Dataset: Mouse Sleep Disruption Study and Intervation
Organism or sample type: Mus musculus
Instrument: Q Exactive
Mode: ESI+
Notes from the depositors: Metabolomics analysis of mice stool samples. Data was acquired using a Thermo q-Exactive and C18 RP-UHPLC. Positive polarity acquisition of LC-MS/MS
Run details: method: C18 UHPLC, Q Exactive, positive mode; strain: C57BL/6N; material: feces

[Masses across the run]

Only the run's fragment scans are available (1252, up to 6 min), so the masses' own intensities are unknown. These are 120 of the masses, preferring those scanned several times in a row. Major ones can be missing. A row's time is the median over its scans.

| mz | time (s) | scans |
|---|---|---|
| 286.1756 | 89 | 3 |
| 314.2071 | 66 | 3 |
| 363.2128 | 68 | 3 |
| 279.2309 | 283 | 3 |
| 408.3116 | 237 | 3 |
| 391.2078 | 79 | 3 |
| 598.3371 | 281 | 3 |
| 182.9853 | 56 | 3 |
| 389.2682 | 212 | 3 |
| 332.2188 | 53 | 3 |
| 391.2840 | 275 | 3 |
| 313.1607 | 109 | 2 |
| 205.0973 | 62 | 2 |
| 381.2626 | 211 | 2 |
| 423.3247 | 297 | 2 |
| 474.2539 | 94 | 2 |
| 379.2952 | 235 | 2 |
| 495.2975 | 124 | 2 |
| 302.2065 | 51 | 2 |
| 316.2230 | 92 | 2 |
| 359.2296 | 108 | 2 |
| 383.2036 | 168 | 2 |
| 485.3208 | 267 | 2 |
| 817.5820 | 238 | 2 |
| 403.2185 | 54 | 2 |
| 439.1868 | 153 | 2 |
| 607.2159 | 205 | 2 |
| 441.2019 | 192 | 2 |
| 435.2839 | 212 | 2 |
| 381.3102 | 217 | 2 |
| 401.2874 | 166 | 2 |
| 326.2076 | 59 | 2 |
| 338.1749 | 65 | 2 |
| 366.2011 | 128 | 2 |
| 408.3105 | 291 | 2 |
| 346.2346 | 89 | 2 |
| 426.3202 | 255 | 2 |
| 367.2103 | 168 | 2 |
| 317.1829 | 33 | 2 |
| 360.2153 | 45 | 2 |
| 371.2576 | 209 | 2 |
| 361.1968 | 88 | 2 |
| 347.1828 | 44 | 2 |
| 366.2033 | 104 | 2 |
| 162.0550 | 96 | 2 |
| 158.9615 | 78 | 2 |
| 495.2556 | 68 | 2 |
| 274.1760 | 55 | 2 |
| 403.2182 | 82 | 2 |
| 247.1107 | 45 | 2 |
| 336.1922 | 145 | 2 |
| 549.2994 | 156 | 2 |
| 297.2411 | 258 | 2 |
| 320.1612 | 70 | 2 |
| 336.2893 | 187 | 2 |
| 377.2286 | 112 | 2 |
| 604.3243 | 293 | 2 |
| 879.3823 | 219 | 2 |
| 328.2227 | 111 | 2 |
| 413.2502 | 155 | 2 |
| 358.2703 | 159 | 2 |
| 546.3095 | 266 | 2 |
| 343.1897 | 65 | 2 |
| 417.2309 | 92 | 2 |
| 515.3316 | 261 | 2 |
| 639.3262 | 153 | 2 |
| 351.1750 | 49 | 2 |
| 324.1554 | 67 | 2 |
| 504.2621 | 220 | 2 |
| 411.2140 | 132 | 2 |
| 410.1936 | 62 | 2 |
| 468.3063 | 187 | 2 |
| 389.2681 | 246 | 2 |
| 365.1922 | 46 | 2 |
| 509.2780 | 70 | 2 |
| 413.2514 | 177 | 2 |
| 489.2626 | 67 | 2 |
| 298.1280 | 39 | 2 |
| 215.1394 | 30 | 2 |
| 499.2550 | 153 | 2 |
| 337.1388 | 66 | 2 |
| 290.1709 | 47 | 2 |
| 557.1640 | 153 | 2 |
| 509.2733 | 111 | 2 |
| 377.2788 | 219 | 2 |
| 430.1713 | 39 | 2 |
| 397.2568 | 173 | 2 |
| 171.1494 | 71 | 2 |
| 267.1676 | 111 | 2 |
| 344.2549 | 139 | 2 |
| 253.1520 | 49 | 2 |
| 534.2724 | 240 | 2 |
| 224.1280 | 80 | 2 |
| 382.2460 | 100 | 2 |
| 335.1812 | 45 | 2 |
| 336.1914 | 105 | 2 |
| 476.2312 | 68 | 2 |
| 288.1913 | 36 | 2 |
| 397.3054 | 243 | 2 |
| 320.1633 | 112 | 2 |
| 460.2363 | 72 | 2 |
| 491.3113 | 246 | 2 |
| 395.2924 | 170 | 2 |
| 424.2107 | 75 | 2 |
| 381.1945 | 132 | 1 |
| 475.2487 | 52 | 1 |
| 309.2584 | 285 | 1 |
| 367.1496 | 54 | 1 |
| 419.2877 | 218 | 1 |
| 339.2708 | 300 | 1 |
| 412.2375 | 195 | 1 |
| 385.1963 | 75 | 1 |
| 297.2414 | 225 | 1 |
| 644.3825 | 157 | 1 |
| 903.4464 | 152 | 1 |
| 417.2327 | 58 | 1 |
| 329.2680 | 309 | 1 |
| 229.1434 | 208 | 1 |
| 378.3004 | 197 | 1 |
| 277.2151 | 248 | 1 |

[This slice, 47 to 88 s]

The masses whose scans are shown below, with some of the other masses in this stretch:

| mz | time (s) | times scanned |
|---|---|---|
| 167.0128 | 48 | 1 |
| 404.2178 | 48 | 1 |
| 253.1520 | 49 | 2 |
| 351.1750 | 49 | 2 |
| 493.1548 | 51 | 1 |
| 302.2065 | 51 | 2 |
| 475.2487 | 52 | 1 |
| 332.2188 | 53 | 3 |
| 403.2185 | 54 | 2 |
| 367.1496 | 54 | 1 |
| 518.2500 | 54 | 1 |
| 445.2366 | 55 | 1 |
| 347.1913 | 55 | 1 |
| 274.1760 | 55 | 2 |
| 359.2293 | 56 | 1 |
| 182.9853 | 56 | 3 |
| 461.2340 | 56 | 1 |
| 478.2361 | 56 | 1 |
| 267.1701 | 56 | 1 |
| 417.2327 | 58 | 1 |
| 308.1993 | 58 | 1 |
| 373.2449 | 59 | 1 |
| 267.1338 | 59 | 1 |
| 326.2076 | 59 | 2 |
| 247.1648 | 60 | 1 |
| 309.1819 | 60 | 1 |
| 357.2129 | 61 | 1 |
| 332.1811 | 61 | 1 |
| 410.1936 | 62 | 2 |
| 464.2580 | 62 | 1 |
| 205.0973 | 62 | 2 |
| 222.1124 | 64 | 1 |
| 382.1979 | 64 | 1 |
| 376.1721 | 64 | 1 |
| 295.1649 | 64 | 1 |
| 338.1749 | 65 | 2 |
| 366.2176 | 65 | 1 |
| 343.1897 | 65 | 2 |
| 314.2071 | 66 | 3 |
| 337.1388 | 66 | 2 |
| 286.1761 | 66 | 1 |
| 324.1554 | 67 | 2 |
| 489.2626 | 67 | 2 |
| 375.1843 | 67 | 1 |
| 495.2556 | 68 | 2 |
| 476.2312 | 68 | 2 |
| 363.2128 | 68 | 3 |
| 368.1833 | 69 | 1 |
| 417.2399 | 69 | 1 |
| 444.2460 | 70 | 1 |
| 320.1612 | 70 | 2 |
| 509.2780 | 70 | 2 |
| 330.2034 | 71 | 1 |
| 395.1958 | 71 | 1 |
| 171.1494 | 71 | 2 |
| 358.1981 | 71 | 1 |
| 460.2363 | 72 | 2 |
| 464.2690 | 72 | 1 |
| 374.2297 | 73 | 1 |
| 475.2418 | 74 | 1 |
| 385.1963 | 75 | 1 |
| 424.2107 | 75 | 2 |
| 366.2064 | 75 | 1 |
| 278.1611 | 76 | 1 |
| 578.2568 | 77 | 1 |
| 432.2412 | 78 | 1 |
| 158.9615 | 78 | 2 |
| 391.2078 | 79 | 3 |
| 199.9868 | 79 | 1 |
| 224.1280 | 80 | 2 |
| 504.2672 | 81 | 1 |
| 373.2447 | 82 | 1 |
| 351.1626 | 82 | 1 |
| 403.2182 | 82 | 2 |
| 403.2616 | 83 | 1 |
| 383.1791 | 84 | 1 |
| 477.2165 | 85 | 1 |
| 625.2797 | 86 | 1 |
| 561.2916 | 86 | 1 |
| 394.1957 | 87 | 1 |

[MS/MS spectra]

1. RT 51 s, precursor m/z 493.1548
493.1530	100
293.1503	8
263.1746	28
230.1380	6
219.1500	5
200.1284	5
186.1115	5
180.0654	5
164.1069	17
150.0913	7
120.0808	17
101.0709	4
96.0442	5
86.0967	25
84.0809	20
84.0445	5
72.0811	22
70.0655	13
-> Small ions: 86.0967 C5H12N+, 84.0809 C5H10N+, 84.0445 C4H6NO+, 72.0811 C4H10N+, 70.0655 C4H8N+. Possible markers: 86.0967 (leucine or isoleucine immonium), 84.0809 (lysine or pipecolate immonium), 84.0445 (glutamate or glutamine fragment).

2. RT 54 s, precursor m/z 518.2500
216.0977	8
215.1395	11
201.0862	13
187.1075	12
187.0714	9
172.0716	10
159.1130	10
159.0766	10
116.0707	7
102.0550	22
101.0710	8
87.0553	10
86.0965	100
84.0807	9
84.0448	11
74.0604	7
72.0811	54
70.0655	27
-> Small ions: 102.0550 C4H8NO2+, 86.0965 C5H12N+, 84.0448 C4H6NO+, 72.0811 C4H10N+, 70.0655 C4H8N+. Possible markers: 86.0965 (leucine or isoleucine immonium), 70.0655 (proline immonium).

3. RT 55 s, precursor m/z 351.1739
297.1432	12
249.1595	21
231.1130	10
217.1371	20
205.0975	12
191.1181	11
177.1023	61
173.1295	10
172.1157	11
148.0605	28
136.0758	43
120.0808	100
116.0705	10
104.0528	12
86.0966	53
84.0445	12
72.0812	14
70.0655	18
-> Mass differences fit 3 H2O to 297.1432. C14H27N2O8+; most likely C14H26N2O8 as [M+H]+. No structure assigned. A better scan would help confirm this.

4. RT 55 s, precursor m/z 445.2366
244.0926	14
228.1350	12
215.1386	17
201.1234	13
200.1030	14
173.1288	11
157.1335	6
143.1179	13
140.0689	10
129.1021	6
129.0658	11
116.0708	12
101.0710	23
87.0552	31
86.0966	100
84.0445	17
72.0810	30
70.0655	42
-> Small ions: 101.0710 C4H9N2O+, 87.0552 C3H7N2O+, 86.0966 C5H12N+, 72.0810 C4H10N+, 70.0655 C4H8N+. Possible markers: 86.0966 (leucine or isoleucine immonium), 70.0655 (proline immonium). Ranked ion formulas (unconfirmed): C21H37N2O6S+ 0.11.

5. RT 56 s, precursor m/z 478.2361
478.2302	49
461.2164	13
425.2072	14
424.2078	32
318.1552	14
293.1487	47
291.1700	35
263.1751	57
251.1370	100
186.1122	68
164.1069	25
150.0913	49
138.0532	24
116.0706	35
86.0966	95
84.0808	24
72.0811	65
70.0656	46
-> Small ions: 116.0706 C5H10NO2+, 86.0966 C5H12N+, 84.0808 C5H10N+, 72.0811 C4H10N+, 70.0656 C4H8N+. Possible markers: 86.0966 (leucine or isoleucine immonium), 84.0808 (lysine or pipecolate immonium), 70.0656 (proline immonium).

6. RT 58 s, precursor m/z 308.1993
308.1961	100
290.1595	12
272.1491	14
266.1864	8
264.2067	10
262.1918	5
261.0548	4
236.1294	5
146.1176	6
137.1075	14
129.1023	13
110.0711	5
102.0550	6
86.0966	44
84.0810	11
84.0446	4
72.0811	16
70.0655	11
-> C16H26N3O3+; most likely C16H25N3O3 as [M+H]+. No structure assigned. Likely class: Carboxylic acids and derivatives.

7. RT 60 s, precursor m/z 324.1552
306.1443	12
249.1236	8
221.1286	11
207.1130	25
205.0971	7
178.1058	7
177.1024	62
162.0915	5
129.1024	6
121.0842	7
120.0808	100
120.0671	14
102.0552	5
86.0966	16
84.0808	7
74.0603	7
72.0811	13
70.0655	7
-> Fragment formulas: 207.1130 C11H15N2O2+, 177.1024 C10H13N2O+. C15H22N3O5+; most likely C15H21N3O5 as [M+H]+. No structure assigned.
Possible structures for C15H21N3O5 [M+H]+ (probability):
  Gly-Phe-Thr, CC(O)C(NC(=O)C(Cc1ccccc1)NC(=O)CN)C(=O)O 0.26
  Phe-Gly-Thr, CC(O)C(NC(=O)CNC(=O)C(N)Cc1ccccc1)C(=O)O 0.03
  something else 0.71

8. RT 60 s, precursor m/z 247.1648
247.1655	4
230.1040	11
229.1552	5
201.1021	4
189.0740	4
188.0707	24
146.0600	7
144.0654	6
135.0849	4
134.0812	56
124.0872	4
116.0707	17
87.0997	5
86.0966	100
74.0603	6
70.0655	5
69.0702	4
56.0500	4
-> Peaks explained: 134.0812 C5H12NO3+, 116.0707 C5H10NO2+, 86.0966 C5H12N+, 74.0603 C3H8NO+. C11H23N2O4+; most likely C11H22N2O4 as [M+H]+. No structure assigned.

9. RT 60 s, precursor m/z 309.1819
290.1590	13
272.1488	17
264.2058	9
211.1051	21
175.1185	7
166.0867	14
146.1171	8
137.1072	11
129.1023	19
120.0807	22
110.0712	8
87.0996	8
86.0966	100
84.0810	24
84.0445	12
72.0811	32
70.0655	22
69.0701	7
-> Fragment formulas: 86.0966 C5H12N+, 84.0810 C5H10N+, 72.0811 C4H10N+. C16H25N2O4+; most likely C16H24N2O4 as [M+H]+. No structure assigned.

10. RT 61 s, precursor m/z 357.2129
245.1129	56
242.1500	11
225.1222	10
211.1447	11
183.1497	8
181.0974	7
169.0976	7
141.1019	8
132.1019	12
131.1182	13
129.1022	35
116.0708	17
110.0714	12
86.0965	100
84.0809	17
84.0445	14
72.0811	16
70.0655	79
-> Fragment formulas: 245.1129 C10H17N2O5+, 129.1022 C6H13N2O+, 116.0708 C5H10NO2+, 86.0965 C5H12N+, 84.0809 C5H10N+, 70.0655 C4H8N+. C16H29N4O5+; most likely C16H28N4O5 as [M+H]+. No structure assigned.

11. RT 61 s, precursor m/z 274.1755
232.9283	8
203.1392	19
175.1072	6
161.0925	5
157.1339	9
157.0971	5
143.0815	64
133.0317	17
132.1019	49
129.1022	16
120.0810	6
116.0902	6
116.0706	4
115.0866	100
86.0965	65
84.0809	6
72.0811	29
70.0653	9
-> C12H24N3O4+; most likely C12H23N3O4 as [M+H]+. No structure assigned.

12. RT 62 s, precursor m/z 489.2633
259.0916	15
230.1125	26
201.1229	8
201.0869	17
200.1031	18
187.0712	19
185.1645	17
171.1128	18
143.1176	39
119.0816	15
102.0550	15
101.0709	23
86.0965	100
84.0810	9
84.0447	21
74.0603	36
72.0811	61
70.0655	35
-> Peaks explained: 143.1176 C7H15N2O+, 86.0965 C5H12N+, 72.0811 C4H10N+. C20H37N6O8+; most likely C20H36N6O8 as [M+H]+. No structure assigned.

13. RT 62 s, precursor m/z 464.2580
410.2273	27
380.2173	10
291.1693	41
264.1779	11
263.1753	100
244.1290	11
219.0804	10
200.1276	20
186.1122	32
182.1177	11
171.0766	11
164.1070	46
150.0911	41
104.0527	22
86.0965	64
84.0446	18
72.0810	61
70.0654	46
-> Mass differences fit 3 H2O to 410.2273. Small ions: 86.0965 C5H12N+, 84.0446 C4H6NO+, 72.0810 C4H10N+, 70.0654 C4H8N+. Possible markers: 86.0965 (leucine or isoleucine immonium), 84.0446 (glutamate or glutamine fragment), 70.0654 (proline immonium). Ranked ion formulas (unconfirmed): C24H38N3O4S+ 0.12.

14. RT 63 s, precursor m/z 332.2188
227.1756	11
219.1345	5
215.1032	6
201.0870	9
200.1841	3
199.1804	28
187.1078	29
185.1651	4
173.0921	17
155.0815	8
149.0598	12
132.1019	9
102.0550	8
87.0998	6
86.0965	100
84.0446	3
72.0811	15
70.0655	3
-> Fragments: 199.1804 C11H23N2O+, 187.1078 C8H15N2O3+, 86.0965 C5H12N+. [M+H]+ of C15H29N3O5; a weak lead is Leu-Ile-Ser, CCC(C)C(NC(=O)C(N)CC(C)C)C(=O)NC(CO)C(=O)O or something close to it.

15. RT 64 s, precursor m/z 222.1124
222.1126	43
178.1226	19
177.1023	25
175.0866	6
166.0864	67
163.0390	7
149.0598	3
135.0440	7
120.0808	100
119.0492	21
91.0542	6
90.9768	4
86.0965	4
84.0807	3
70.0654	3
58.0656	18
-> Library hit: CCC(=O)NC(Cc1ccccc1)C(=O)O; C12H15NO3; [M+H]+. Isomers are not excluded.

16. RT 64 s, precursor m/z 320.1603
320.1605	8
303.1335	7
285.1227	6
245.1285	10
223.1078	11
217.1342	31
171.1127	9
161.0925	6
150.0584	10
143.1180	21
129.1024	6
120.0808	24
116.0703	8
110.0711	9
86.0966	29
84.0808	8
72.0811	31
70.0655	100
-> Mass differences fit C2H5NO2 to 245.1285. Tentative composition C16H22N3O4+. This ion alone may not settle the call.

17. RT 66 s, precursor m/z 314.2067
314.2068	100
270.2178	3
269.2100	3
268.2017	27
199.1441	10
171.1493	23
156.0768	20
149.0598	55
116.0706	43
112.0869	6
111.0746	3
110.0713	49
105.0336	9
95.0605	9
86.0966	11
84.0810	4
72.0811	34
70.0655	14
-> C15H28N3O4+; most likely C15H27N3O4 as [M+H]+. No structure assigned.

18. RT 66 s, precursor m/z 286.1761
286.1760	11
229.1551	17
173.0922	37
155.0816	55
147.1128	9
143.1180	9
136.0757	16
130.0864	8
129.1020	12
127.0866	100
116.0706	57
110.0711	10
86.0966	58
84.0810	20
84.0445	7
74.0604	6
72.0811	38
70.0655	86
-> Assigned product ions: 155.0816 C7H11N2O2+, 127.0866 C6H11N2O+, 116.0706 C5H10NO2+, 86.0966 C5H12N+, 72.0811 C4H10N+, 70.0655 C4H8N+. C13H24N3O4+; most likely C13H23N3O4 as [M+H]+. No structure assigned.
Possible structures for C13H23N3O4 [M+H]+ (probability):
  Gly-Pro-Ile, CCC(C)C(NC(=O)C1CCCN1C(=O)CN)C(=O)O 0.15
  Gly-Pro-Leu, CC(C)CC(NC(=O)C1CCCN1C(=O)CN)C(=O)O 0.10
  something else 0.75

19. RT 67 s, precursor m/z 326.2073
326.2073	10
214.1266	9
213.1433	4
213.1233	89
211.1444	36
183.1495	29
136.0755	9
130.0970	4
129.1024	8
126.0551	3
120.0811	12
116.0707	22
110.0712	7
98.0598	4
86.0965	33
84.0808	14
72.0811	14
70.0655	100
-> [M+H]+ of C16H27N3O4; a weak lead is Ile-Pro-Pro, CCC(C)C(N)C(=O)N1CCCC1C(=O)N1CCCC1C(=O)O or something close to it. Likely class: Polypeptides.

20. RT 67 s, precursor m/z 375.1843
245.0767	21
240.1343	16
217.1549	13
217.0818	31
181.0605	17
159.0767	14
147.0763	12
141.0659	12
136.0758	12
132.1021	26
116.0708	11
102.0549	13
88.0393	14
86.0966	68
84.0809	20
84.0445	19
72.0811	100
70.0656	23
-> Fragment formulas: 217.0818 C8H13N2O5+, 86.0966 C5H12N+, 72.0811 C4H10N+. C15H27N4O7+; most likely C15H26N4O7 as [M+H]+. No structure assigned. Likely class: Polypeptides.

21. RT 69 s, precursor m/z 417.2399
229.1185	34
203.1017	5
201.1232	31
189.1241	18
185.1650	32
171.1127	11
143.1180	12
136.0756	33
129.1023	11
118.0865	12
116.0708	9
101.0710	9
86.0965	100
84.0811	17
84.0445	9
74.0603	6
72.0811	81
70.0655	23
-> Small ions: 118.0865 C5H12NO2+, 86.0965 C5H12N+, 84.0811 C5H10N+, 72.0811 C4H10N+, 70.0655 C4H8N+. Possible markers: 86.0965 (leucine or isoleucine immonium), 84.0811 (lysine or pipecolate immonium), 70.0655 (proline immonium). Ranked ion formulas (unconfirmed): C23H33N2O5+ 0.12.

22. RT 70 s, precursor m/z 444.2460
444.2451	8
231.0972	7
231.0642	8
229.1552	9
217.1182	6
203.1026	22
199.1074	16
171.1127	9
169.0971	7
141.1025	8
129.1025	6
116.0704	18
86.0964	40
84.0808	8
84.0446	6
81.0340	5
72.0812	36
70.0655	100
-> C19H34N5O7+; most likely C19H33N5O7 as [M+H]+. No structure assigned.

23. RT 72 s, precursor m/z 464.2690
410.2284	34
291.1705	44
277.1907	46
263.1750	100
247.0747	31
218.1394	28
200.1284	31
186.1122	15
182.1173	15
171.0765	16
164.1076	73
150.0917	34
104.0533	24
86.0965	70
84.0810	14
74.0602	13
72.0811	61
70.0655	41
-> Small ions: 86.0965 C5H12N+, 84.0810 C5H10N+, 74.0602 C3H8NO+, 72.0811 C4H10N+, 70.0655 C4H8N+. Possible markers: 86.0965 (leucine or isoleucine immonium), 70.0655 (proline immonium).

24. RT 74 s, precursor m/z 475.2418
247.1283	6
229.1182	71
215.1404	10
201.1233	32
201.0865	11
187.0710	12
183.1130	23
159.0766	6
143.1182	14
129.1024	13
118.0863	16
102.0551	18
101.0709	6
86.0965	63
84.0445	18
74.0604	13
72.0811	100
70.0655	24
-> Tentative composition C20H35N4O9+. A better scan would help confirm this.

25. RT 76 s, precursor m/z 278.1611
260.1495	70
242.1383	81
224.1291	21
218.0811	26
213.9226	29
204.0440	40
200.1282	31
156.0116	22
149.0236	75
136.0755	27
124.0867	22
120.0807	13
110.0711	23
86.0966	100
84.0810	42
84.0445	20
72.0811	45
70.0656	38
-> Mass differences fit H2O to 260.1495, 3 H2O to 224.1291. C12H24NO6+; most likely C12H23NO6 as [M+H]+. No structure assigned. A better scan would help confirm this.

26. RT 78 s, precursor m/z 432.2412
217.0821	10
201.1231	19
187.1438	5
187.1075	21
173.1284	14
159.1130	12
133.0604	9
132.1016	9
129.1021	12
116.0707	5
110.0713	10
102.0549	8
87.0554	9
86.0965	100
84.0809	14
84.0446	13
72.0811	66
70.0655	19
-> Tentative composition C18H34N5O7+. A better scan would help confirm this.

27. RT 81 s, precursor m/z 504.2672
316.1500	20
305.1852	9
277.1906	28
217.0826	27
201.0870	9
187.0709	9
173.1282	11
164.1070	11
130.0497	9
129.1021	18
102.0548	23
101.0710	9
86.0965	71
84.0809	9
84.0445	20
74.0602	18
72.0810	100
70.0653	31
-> Tentative composition C21H38N5O9+.

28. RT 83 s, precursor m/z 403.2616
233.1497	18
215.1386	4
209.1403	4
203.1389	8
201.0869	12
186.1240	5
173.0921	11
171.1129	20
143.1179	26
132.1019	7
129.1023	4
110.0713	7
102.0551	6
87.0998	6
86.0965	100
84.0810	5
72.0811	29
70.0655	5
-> Small ions: 102.0551 C4H8NO2+, 86.0965 C5H12N+, 84.0810 C5H10N+, 72.0811 C4H10N+, 70.0655 C4H8N+. Possible markers: 86.0965 (leucine or isoleucine immonium). Ranked ion formulas (unconfirmed): C20H39N2O4S+ 0.23.

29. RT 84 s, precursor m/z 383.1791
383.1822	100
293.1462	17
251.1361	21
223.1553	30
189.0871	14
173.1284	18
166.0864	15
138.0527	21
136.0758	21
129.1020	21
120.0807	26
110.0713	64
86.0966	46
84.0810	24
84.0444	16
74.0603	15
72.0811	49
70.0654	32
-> Mass differences fit C5H8O4 to 251.1361. C16H28N2NaO7+; most likely C16H28N2O7 as [M+Na]+. No structure assigned. This ion alone may not settle the call.

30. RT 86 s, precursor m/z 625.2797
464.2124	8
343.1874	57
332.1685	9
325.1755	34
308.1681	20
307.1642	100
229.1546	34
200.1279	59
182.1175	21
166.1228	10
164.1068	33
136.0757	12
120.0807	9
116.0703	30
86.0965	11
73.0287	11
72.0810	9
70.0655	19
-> Small ions: 116.0703 C5H10NO2+, 86.0965 C5H12N+, 73.0287 C3H5O2+, 72.0810 C4H10N+, 70.0655 C4H8N+. Possible markers: 70.0655 (proline immonium). Ranked ion formulas (unconfirmed): C26H45N2O15+ 0.12.

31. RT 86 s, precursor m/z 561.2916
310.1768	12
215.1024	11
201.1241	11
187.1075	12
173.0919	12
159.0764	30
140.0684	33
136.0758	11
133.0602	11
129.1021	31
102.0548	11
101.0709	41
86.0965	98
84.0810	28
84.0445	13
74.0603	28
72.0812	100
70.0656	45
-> Small ions: 101.0709 C4H9N2O+, 86.0965 C5H12N+, 74.0603 C3H8NO+, 72.0812 C4H10N+, 70.0656 C4H8N+. Possible markers: 86.0965 (leucine or isoleucine immonium), 70.0656 (proline immonium).

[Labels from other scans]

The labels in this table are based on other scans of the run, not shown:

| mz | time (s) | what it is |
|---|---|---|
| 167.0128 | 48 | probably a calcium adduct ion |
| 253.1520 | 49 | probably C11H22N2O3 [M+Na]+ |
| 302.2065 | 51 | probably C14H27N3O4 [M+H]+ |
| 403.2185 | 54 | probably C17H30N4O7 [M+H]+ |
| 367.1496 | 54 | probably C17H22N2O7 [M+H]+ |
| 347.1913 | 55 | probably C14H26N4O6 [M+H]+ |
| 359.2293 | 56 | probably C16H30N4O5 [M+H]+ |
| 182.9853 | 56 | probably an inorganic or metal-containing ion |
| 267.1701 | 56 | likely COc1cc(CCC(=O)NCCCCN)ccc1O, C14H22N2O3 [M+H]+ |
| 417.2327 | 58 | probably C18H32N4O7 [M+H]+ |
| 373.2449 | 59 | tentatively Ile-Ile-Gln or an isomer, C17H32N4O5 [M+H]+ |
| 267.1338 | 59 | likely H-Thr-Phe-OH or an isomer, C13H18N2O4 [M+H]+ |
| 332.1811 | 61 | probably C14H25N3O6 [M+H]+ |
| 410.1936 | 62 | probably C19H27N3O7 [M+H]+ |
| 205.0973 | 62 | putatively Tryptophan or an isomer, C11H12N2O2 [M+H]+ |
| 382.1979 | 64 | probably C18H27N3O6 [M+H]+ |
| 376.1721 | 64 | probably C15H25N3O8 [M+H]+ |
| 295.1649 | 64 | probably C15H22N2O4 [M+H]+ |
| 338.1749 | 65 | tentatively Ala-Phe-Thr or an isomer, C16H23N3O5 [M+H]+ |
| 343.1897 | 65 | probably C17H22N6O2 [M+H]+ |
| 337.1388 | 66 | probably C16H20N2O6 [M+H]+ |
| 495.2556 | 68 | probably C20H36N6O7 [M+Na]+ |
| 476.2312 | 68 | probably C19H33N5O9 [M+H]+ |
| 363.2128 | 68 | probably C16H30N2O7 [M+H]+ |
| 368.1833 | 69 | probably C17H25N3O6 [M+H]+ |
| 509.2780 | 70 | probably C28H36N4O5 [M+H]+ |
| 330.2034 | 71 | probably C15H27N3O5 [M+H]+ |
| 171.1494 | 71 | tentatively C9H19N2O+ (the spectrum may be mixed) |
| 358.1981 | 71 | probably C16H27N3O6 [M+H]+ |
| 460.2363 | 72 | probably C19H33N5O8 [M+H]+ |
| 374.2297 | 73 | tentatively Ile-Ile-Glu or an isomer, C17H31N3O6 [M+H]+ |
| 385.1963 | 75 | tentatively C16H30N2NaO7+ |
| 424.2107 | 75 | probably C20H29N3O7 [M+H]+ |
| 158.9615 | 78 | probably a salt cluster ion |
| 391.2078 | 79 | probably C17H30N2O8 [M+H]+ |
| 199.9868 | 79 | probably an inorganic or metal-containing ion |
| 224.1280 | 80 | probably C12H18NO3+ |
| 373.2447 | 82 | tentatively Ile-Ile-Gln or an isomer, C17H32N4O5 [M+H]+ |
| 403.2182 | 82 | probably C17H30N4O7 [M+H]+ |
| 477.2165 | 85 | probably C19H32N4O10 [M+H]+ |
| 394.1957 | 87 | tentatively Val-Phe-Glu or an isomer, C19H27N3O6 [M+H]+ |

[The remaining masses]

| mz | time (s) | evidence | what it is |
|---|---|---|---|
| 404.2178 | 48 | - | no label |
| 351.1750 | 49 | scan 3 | probably C14H26N2O8 [M+H]+ |
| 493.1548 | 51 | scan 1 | no label |
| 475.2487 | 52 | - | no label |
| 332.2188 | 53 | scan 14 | tentatively Leu-Ile-Ser or an isomer, C15H29N3O5 [M+H]+ |
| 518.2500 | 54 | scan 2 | no label |
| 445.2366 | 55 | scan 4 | no label |
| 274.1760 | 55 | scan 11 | probably C12H23N3O4 [M+H]+ |
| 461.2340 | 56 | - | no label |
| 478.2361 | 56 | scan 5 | no label |
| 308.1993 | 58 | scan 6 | probably C16H25N3O3 [M+H]+ |
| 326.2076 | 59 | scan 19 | tentatively Ile-Pro-Pro or an isomer, C16H27N3O4 [M+H]+ |
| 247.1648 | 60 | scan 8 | probably C11H22N2O4 [M+H]+ |
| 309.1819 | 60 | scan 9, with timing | probably [M+H-NH3]+ of the molecule that gives 326.2076 (tentatively Ile-Pro-Pro or an isomer) |
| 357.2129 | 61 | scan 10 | probably C16H28N4O5 [M+H]+ |
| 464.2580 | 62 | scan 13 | no label |
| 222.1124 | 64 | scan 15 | putatively CCC(=O)NC(Cc1ccccc1)C(=O)O, C12H15NO3 [M+H]+ |
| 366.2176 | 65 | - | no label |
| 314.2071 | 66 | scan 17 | probably C15H27N3O4 [M+H]+ |
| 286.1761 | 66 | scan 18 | probably C13H23N3O4 [M+H]+ |
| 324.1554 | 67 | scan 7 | probably C15H21N3O5 [M+H]+ |
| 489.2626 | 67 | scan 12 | probably C20H36N6O8 [M+H]+ |
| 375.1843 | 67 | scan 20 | probably C15H26N4O7 [M+H]+ |
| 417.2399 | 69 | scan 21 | no label |
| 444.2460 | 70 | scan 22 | probably C19H33N5O7 [M+H]+ |
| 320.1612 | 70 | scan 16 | tentatively C16H22N3O4+ |
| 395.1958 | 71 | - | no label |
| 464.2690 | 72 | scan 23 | no label |
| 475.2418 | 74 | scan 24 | tentatively C20H35N4O9+ |
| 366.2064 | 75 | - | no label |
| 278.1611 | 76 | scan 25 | probably C12H23NO6 [M+H]+ |
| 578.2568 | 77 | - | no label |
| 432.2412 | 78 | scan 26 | tentatively C18H34N5O7+ |
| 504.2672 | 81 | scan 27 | tentatively C21H38N5O9+ |
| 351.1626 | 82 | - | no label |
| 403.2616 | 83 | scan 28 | no label |
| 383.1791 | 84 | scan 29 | probably C16H28N2O7 [M+Na]+ |
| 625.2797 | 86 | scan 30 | no label |
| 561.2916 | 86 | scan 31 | no label |

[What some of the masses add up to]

- At 59 s, 2 masses probably come from one molecule, tentatively Ile-Pro-Pro or an isomer (C16H27N3O4): 326.2076 [M+H]+ and 309.1819 [M+H-NH3]+.